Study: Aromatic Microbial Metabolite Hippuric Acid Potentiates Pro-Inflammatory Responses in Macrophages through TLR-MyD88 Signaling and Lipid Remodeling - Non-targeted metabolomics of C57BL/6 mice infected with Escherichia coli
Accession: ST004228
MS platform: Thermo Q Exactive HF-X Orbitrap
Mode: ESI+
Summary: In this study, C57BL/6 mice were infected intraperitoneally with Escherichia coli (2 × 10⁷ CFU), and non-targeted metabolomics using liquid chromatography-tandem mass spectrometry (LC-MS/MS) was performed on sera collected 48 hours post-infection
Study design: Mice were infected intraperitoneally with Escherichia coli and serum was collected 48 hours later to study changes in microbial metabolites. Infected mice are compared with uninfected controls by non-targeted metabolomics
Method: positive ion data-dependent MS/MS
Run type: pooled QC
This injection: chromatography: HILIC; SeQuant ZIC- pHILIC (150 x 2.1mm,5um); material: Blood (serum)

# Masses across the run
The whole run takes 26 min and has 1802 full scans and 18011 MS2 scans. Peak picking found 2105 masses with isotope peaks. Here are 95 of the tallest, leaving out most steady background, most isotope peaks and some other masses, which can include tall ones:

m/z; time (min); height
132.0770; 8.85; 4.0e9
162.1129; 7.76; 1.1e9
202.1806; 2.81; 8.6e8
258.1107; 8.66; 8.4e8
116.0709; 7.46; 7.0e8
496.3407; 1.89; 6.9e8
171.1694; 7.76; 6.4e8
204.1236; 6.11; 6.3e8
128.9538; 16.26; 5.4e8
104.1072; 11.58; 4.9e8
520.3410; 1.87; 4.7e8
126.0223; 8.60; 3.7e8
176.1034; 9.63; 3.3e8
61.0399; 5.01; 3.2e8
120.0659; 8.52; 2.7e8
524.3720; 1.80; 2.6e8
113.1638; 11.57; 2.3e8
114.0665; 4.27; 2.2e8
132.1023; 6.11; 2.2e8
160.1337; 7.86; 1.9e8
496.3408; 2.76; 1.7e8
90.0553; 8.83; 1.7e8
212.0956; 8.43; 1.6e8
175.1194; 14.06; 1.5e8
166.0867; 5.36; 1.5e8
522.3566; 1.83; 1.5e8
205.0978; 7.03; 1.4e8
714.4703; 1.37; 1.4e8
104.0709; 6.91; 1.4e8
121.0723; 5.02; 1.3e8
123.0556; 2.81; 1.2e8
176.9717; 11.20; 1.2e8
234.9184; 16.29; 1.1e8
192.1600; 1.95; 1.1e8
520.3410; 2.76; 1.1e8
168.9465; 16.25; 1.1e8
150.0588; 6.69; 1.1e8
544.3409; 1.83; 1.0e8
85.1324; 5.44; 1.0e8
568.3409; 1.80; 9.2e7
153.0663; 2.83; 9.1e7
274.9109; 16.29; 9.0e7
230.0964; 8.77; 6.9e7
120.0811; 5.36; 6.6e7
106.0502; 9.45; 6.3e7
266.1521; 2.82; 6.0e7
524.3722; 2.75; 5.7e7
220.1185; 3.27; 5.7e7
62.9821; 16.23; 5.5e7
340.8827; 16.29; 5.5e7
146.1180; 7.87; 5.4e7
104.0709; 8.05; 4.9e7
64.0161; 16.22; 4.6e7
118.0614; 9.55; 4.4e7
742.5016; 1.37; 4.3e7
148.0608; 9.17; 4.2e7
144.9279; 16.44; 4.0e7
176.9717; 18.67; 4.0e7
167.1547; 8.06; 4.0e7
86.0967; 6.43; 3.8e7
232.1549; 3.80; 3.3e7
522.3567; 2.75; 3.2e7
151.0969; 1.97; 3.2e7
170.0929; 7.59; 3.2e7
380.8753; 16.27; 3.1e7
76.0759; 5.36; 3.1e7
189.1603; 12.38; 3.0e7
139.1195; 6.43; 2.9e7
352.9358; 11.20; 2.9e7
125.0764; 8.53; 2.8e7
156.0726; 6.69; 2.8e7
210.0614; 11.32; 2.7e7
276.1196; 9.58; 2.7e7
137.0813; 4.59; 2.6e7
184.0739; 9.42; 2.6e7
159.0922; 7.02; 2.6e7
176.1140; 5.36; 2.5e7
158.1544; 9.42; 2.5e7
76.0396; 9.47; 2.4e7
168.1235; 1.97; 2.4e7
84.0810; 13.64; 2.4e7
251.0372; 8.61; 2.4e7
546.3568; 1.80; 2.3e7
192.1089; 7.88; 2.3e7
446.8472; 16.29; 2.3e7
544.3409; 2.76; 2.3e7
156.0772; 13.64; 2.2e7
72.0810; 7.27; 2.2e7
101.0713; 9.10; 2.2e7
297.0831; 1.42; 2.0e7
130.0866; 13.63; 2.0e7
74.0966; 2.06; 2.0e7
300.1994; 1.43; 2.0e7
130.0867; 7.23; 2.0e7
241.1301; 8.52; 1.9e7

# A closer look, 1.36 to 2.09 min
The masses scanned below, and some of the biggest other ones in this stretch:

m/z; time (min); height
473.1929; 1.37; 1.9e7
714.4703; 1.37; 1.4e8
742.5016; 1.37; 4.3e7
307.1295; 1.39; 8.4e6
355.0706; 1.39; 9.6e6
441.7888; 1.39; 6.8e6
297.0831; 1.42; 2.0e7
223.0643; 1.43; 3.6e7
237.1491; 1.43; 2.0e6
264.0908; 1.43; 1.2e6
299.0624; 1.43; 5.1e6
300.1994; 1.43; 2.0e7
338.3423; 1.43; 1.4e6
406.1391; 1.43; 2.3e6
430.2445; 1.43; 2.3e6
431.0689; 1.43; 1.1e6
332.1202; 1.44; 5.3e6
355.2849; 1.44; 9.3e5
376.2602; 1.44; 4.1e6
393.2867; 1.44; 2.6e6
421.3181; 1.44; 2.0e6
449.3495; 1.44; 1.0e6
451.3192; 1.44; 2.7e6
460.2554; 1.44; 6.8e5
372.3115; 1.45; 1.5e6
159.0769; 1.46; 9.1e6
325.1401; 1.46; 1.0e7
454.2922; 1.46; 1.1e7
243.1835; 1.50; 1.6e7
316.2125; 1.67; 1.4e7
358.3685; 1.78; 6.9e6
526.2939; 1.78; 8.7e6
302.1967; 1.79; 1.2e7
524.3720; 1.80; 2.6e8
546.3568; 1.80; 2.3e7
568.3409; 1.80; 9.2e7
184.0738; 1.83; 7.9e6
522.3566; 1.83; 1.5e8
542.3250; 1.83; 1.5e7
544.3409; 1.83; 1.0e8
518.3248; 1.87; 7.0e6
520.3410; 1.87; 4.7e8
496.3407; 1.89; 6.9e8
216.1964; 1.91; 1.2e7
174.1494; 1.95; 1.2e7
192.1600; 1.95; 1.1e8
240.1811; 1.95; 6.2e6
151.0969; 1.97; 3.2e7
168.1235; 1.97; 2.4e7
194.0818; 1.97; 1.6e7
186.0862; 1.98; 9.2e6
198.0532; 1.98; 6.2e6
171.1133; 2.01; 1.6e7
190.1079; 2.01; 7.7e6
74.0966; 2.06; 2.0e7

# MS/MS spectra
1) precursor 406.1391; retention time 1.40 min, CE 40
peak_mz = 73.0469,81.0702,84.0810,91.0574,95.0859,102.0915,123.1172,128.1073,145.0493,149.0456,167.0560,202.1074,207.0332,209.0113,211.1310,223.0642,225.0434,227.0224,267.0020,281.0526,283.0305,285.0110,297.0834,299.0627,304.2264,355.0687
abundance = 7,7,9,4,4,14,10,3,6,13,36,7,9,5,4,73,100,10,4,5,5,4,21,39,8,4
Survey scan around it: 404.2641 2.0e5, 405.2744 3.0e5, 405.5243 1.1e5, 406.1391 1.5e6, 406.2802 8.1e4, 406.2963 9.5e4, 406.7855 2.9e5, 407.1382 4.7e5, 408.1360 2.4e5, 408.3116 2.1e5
Reads as siloxane background ion.

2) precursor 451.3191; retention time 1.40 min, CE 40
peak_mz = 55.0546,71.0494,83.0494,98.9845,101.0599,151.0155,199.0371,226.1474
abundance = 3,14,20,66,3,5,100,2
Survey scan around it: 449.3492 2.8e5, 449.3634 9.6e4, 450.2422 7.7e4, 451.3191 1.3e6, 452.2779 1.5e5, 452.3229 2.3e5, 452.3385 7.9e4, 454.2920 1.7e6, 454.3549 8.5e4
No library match. Tentative formulas, best first: C23H48O6P+, score 0.60. The first would be C23H47O6P as [M+H]+. Under C23H48O6P+: fragment formulas: 199.0371 C5H12O6P+, 151.0155 C4H8O4P+, 98.9845 H4O4P+, 83.0494 C5H7O+, 71.0494 C4H7O+.

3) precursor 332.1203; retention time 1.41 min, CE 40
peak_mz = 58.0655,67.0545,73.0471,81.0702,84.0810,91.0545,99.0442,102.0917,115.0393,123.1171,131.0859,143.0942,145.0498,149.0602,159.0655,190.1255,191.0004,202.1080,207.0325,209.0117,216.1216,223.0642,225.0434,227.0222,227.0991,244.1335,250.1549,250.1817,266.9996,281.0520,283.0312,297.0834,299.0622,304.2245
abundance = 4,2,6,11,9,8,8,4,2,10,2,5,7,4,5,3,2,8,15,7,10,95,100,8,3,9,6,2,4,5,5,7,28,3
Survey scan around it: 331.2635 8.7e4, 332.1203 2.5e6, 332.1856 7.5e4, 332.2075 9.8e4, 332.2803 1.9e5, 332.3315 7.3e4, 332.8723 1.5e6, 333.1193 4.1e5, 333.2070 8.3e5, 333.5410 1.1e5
Reads as siloxane background ion.

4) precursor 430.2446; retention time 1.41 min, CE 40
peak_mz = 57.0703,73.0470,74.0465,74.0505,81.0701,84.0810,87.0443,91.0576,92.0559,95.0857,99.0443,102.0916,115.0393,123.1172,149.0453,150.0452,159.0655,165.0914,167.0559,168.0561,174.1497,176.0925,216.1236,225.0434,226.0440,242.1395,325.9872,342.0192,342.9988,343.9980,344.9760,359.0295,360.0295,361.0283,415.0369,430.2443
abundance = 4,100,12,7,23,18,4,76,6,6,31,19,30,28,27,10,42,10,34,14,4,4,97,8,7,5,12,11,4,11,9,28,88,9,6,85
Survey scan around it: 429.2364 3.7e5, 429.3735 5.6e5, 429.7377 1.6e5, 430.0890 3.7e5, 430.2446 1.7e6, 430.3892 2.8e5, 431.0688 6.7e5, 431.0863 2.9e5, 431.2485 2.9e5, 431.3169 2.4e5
Reads as metal adduct ion.

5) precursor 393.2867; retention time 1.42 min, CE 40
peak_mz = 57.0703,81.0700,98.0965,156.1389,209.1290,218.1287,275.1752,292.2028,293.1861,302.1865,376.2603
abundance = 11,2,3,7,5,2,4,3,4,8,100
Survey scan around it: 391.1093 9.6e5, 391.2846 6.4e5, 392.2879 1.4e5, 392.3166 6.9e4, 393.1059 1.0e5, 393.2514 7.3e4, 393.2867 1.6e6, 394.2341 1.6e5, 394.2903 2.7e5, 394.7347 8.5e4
Tentatively CC(C)(C)C(=O)Nc1cc(NC(=O)C(C)(C)C)cc(NC(=O)C(C)(C)C)c1 (C21H33N3O3, [M+NH4]+). Likely class: Benzene and substituted derivatives.
Assigned peaks:
m/z 57.0703 C4H9+
m/z 156.1389 C9H18NO+
m/z 209.1290 C11H17N2O2+
m/z 376.2603 C21H34N3O3+ loss of NH3
Possible structures for C21H33N3O3 [M+NH4]+ (probability):
CC(C)(C)C(=O)Nc1cc(NC(=O)C(C)(C)C)cc(NC(=O)C(C)(C)C)c1, p=59%
other, p=41%

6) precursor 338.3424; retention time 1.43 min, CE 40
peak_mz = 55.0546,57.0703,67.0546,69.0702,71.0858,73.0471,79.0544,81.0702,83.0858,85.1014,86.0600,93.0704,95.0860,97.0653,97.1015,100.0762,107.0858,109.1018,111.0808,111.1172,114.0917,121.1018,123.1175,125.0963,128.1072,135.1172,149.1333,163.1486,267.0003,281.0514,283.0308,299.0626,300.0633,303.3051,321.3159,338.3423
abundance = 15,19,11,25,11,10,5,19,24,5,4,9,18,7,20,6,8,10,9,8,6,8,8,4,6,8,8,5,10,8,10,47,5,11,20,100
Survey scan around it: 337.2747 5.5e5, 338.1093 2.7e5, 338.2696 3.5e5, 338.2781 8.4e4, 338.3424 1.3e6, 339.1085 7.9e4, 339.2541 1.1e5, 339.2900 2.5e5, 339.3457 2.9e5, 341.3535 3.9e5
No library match. No confident formula. Mass differences fit NH3 to 321.3159, H2O + NH3 to 303.3051. Small ions: 135.1172 C10H15+, 128.1072 C7H14NO+, 125.0963 C8H13O+, 123.1175 C9H15+, 121.1018 C9H13+, 114.0917 C6H12NO+, 111.1172 C8H15+, 111.0808 C7H11O+, 109.1018 C8H13+, 107.0858 C8H11+, 100.0762 C5H10NO+, 97.1015 C7H13+, 97.0653 C6H9O+, 95.0860 C7H11+, 93.0704 C7H9+, 86.0600 C4H8NO+, 85.1014 C6H13+, 83.0858 C6H11+, 81.0702 C6H9+, 79.0544 C6H7+, 71.0858 C5H11+, 69.0702 C5H9+, 67.0546 C5H7+, 57.0703 C4H9+, 55.0546 C4H7+.

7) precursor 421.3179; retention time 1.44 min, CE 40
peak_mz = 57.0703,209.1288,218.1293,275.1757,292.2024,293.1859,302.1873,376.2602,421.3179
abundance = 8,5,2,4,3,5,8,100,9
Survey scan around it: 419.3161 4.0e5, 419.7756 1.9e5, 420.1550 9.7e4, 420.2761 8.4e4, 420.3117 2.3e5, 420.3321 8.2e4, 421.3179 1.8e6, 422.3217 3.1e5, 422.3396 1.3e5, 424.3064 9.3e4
Ion formula probably C23H41N4O3+.
Assigned peaks:
m/z 57.0703 C4H9+
m/z 209.1288 C11H17N2O2+
m/z 293.1859 C16H25N2O3+
m/z 376.2602 C21H34N3O3+ loss of C2H7N
m/z 421.3179 C23H41N4O3+ precursor

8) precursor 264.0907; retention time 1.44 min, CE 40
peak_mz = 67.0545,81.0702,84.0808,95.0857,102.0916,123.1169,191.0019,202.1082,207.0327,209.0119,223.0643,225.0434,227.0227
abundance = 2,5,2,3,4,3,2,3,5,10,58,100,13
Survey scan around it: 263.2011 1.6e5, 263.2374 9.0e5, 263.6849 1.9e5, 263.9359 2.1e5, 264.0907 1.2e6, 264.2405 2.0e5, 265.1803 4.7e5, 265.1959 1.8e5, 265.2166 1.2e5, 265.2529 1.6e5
Reads as siloxane background ion.

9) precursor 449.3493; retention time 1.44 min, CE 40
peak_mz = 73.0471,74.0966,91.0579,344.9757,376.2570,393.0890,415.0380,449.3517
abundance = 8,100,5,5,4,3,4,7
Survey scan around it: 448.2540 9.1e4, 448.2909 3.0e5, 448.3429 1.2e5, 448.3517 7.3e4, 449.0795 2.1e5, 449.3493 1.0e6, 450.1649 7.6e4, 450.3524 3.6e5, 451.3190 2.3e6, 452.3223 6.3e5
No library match. Tentative formulas, best first: C25H45N4O3+, score 0.23. Small ions: 74.0966 C4H12N+.

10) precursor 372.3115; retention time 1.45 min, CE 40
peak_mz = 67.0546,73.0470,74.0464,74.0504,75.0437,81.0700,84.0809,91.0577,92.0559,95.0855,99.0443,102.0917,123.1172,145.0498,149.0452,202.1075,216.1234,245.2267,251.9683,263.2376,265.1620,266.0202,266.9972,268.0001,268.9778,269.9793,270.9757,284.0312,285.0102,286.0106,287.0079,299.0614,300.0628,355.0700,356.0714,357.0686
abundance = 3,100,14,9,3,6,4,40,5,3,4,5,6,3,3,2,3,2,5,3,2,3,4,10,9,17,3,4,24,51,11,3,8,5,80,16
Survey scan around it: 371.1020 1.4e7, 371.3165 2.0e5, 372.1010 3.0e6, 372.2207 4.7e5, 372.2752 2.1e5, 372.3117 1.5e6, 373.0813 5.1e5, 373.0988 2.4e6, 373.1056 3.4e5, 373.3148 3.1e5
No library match. No confident formula. Small ions: 123.1172 C9H15+, 81.0700 C6H9+. The spectrum may be mixed.

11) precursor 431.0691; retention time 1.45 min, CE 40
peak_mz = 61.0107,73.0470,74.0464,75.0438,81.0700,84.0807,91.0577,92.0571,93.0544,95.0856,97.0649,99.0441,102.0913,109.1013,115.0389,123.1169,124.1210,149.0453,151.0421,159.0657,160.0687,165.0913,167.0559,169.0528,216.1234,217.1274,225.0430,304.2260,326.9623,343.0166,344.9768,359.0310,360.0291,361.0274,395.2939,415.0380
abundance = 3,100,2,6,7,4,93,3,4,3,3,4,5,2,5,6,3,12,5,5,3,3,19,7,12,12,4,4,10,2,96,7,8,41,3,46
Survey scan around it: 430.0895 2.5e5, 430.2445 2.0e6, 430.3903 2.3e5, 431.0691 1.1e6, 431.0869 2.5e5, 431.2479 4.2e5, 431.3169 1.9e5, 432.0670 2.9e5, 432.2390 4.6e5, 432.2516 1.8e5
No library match. No confident formula. Small ions: 149.0453 C5H9O5+, 123.1169 C9H15+, 102.0913 C5H12NO+, 81.0700 C6H9+, 75.0438 C3H7O2+.

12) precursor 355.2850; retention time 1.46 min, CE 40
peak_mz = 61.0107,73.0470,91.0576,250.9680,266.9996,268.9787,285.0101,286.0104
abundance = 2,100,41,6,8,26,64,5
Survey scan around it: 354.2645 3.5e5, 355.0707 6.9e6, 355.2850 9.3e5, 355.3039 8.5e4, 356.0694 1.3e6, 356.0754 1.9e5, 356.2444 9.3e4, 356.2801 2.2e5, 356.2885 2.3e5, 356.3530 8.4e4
Reads as siloxane background ion. The spectrum may be mixed.

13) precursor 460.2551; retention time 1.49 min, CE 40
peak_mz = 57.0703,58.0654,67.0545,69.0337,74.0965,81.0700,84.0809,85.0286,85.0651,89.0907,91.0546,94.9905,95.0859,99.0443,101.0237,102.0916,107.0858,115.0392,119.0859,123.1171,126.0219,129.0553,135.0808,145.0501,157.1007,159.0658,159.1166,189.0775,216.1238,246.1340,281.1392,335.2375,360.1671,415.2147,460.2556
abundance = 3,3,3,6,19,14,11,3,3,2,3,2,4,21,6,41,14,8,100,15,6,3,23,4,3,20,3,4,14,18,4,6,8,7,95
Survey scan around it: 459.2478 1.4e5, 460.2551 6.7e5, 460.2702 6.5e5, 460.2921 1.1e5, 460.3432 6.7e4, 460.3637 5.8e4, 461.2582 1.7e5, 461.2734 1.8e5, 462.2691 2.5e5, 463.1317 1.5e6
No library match. Tentative formulas, best first: C22H38NO9+, score 0.87. Under C22H38NO9+: fragments: 360.1671 C16H26NO8+, 246.1340 C11H20NO5+, 216.1238 C10H18NO4+, 159.0658 C7H11O4+, 145.0501 C6H9O4+, 135.0808 C9H11O+, 123.1171 C9H15+, 119.0859 C9H11+, 115.0392 C5H7O3+, 107.0858 C8H11+, 101.0237 C4H5O3+, 99.0443 C5H7O2+, 95.0859 C7H11+, 81.0700 C6H9+, 69.0337 C4H5O+. The spectrum may be mixed.

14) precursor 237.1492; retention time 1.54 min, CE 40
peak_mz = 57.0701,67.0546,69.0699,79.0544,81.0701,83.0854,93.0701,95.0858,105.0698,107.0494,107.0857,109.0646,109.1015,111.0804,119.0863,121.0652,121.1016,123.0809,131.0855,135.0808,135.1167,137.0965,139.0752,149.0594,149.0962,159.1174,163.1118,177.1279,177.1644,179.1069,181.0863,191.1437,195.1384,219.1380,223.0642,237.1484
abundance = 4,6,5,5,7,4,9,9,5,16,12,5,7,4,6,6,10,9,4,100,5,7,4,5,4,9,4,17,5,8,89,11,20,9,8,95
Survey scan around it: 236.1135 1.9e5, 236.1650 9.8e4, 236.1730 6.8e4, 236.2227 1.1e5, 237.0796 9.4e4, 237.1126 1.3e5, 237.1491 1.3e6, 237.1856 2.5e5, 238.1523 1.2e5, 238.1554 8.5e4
Ion formula C14H21O3+; adduct and structure open.
Assigned peaks:
m/z 67.0546 C5H7+
m/z 69.0699 C5H9+
m/z 79.0544 C6H7+
m/z 81.0701 C6H9+
m/z 93.0701 C7H9+
m/z 95.0858 C7H11+
m/z 105.0698 C8H9+
m/z 107.0494 C7H7O+
m/z 107.0857 C8H11+
m/z 109.0646 C7H9O+
m/z 109.1015 C8H13+
m/z 111.0804 C7H11O+
m/z 119.0863 C9H11+
m/z 121.0652 C8H9O+
m/z 121.1016 C9H13+
m/z 123.0809 C8H11O+
m/z 135.0808 C9H11O+
m/z 135.1167 C10H15+
m/z 137.0965 C9H13O+
m/z 149.0594 C9H9O2+ loss of C5H12O
m/z 149.0962 C10H13O+ loss of C4H8O2
m/z 159.1174 C12H15+ loss of C2H6O3
m/z 177.1279 C12H17O+ loss of C2H4O2
m/z 179.1069 C11H15O2+ loss of C3H6O
m/z 181.0863 C10H13O3+ loss of C4H8
m/z 191.1437 C13H19O+ loss of CH2O2
m/z 195.1384 C12H19O2+ loss of C2H2O
m/z 219.1380 C14H19O2+ loss of H2O
m/z 237.1484 C14H21O3+ precursor

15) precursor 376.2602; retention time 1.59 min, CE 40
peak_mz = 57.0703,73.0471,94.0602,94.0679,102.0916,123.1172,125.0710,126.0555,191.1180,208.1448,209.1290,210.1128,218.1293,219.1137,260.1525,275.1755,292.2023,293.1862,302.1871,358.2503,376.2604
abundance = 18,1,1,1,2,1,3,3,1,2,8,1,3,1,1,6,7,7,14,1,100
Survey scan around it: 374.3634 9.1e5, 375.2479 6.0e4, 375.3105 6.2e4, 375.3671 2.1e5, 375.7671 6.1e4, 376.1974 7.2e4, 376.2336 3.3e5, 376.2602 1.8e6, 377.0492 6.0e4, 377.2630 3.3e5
Appears at about the same time as scan 5, and the two masses fit one molecule, C21H33N3O3, as [M+NH4]+ there and [M+H]+ here. The ion is then C21H34N3O3+.
Assigned peaks:
m/z 57.0703 C4H9+
m/z 102.0916 C5H12NO+
m/z 123.1172 C9H15+
m/z 125.0710 C6H9N2O+
m/z 126.0555 C6H8NO2+
m/z 191.1180 C11H15N2O+
m/z 208.1448 C11H18N3O+
m/z 209.1290 C11H17N2O2+
m/z 210.1128 C11H16NO3+
m/z 218.1293 C12H16N3O+
m/z 219.1137 C12H15N2O2+
m/z 275.1755 C16H23N2O2+
m/z 292.2023 C16H26N3O2+ loss of C5H8O
m/z 293.1862 C16H25N2O3+ loss of C5H9N
m/z 302.1871 C17H24N3O2+ loss of C4H10O
m/z 358.2503 C21H32N3O2+ loss of H2O
m/z 376.2604 C21H34N3O3+ precursor

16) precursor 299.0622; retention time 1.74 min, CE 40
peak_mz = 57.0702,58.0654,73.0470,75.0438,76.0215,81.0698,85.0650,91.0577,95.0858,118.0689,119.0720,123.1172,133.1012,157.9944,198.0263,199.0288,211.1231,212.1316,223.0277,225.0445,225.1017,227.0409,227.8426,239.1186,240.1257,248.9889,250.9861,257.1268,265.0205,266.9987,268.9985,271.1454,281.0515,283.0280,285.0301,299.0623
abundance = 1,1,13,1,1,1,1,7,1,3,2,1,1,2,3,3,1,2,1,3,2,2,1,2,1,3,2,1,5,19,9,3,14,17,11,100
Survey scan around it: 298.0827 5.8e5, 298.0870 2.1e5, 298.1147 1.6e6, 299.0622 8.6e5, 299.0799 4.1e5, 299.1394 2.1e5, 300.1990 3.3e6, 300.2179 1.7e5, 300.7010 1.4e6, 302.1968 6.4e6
Reads as metal adduct ion.

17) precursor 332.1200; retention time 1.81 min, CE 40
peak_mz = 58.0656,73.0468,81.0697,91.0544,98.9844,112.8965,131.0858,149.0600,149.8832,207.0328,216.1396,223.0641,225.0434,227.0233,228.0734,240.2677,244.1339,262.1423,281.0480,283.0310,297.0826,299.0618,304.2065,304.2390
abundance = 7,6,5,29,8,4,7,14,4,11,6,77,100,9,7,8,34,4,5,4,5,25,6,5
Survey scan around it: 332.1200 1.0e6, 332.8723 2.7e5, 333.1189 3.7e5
Reads as siloxane background ion.

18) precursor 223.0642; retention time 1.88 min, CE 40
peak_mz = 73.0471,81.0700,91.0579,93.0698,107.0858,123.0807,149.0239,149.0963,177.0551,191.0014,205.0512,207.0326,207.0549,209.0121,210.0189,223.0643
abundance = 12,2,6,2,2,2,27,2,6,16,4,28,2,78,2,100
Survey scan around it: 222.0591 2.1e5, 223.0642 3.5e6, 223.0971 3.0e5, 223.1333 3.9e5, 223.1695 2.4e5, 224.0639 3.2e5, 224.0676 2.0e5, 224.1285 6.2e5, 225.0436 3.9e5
Reads as metal adduct ion.

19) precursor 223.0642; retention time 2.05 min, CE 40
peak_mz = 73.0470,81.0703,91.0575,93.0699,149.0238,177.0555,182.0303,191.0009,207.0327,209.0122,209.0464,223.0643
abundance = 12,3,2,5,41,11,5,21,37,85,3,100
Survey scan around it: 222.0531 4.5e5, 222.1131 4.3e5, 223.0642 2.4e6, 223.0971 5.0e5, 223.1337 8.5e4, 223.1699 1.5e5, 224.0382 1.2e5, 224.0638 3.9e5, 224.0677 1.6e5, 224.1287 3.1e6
Reads as metal adduct ion.

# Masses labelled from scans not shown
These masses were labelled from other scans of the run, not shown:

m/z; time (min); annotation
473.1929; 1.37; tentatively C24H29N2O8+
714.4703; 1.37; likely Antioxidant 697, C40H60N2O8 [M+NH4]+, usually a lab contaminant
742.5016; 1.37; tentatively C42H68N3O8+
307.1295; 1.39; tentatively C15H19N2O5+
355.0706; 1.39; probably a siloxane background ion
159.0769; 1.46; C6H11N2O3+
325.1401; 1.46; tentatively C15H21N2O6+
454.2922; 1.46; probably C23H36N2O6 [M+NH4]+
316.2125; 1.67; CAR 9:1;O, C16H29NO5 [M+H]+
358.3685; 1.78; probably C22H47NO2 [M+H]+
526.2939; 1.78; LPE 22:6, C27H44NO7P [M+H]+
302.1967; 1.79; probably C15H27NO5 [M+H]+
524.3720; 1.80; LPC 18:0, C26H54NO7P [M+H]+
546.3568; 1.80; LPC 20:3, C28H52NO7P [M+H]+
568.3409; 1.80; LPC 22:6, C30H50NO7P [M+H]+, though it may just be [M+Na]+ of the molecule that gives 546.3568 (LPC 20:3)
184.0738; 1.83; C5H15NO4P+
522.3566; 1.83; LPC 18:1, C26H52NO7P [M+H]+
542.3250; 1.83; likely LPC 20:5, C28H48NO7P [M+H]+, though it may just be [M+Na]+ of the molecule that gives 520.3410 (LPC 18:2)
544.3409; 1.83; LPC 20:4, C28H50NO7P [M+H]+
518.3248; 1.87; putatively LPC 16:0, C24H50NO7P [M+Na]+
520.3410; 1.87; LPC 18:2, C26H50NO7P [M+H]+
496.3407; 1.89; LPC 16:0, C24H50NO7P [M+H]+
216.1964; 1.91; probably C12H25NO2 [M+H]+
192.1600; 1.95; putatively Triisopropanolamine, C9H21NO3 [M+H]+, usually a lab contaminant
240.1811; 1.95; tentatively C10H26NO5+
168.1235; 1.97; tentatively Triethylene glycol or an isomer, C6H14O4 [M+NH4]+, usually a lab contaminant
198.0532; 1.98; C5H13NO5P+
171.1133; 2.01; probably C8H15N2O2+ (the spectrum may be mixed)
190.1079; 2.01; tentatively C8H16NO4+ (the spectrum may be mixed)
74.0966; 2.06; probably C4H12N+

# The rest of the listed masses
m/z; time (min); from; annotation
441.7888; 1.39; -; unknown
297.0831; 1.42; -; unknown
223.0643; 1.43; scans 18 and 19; probably a metal adduct ion
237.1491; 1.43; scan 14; C14H21O3+
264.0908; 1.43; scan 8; probably a siloxane background ion
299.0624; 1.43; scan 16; probably a metal adduct ion
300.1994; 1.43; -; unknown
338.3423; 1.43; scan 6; unknown
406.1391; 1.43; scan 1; probably a siloxane background ion
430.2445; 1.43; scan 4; probably a metal adduct ion
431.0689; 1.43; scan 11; unknown
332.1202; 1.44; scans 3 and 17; probably a siloxane background ion
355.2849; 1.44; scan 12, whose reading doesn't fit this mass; unknown
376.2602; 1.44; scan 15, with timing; probably [M+H]+ of the molecule that gives 393.2867 (C21H33N3O3), usually a lab contaminant
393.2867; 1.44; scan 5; tentatively CC(C)(C)C(=O)Nc1cc(NC(=O)C(C)(C)C)cc(NC(=O)C(C)(C)C)c1, C21H33N3O3 [M+NH4]+, usually a lab contaminant
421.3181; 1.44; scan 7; tentatively C23H41N4O3+
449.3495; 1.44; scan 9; unknown
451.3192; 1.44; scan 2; unknown
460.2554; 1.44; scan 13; unknown
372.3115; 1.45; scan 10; unknown
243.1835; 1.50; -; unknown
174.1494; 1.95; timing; probably [M+H-H2O]+ of the molecule that gives 192.1600 (putatively Triisopropanolamine), usually a lab contaminant
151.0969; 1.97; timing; probably [M+H]+ of the molecule that gives 168.1235 (tentatively Triethylene glycol or an isomer), usually a lab contaminant
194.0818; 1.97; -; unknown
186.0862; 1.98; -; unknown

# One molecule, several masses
- At 1.44 min, 2 masses probably come from one molecule, tentatively CC(C)(C)C(=O)Nc1cc(NC(=O)C(C)(C)C)cc(NC(=O)C(C)(C)C)c1 (C21H33N3O3), usually a lab contaminant: 393.2867 [M+NH4]+ and 376.2602 [M+H]+.
- At 1.95 min, 2 masses probably come from one molecule, putatively Triisopropanolamine (C9H21NO3), usually a lab contaminant: 192.1600 [M+H]+ and 174.1494 [M+H-H2O]+.
- At 1.97 min, 2 masses probably come from one molecule, tentatively Triethylene glycol or an isomer (C6H14O4), usually a lab contaminant: 168.1235 [M+NH4]+ and 151.0969 [M+H]+.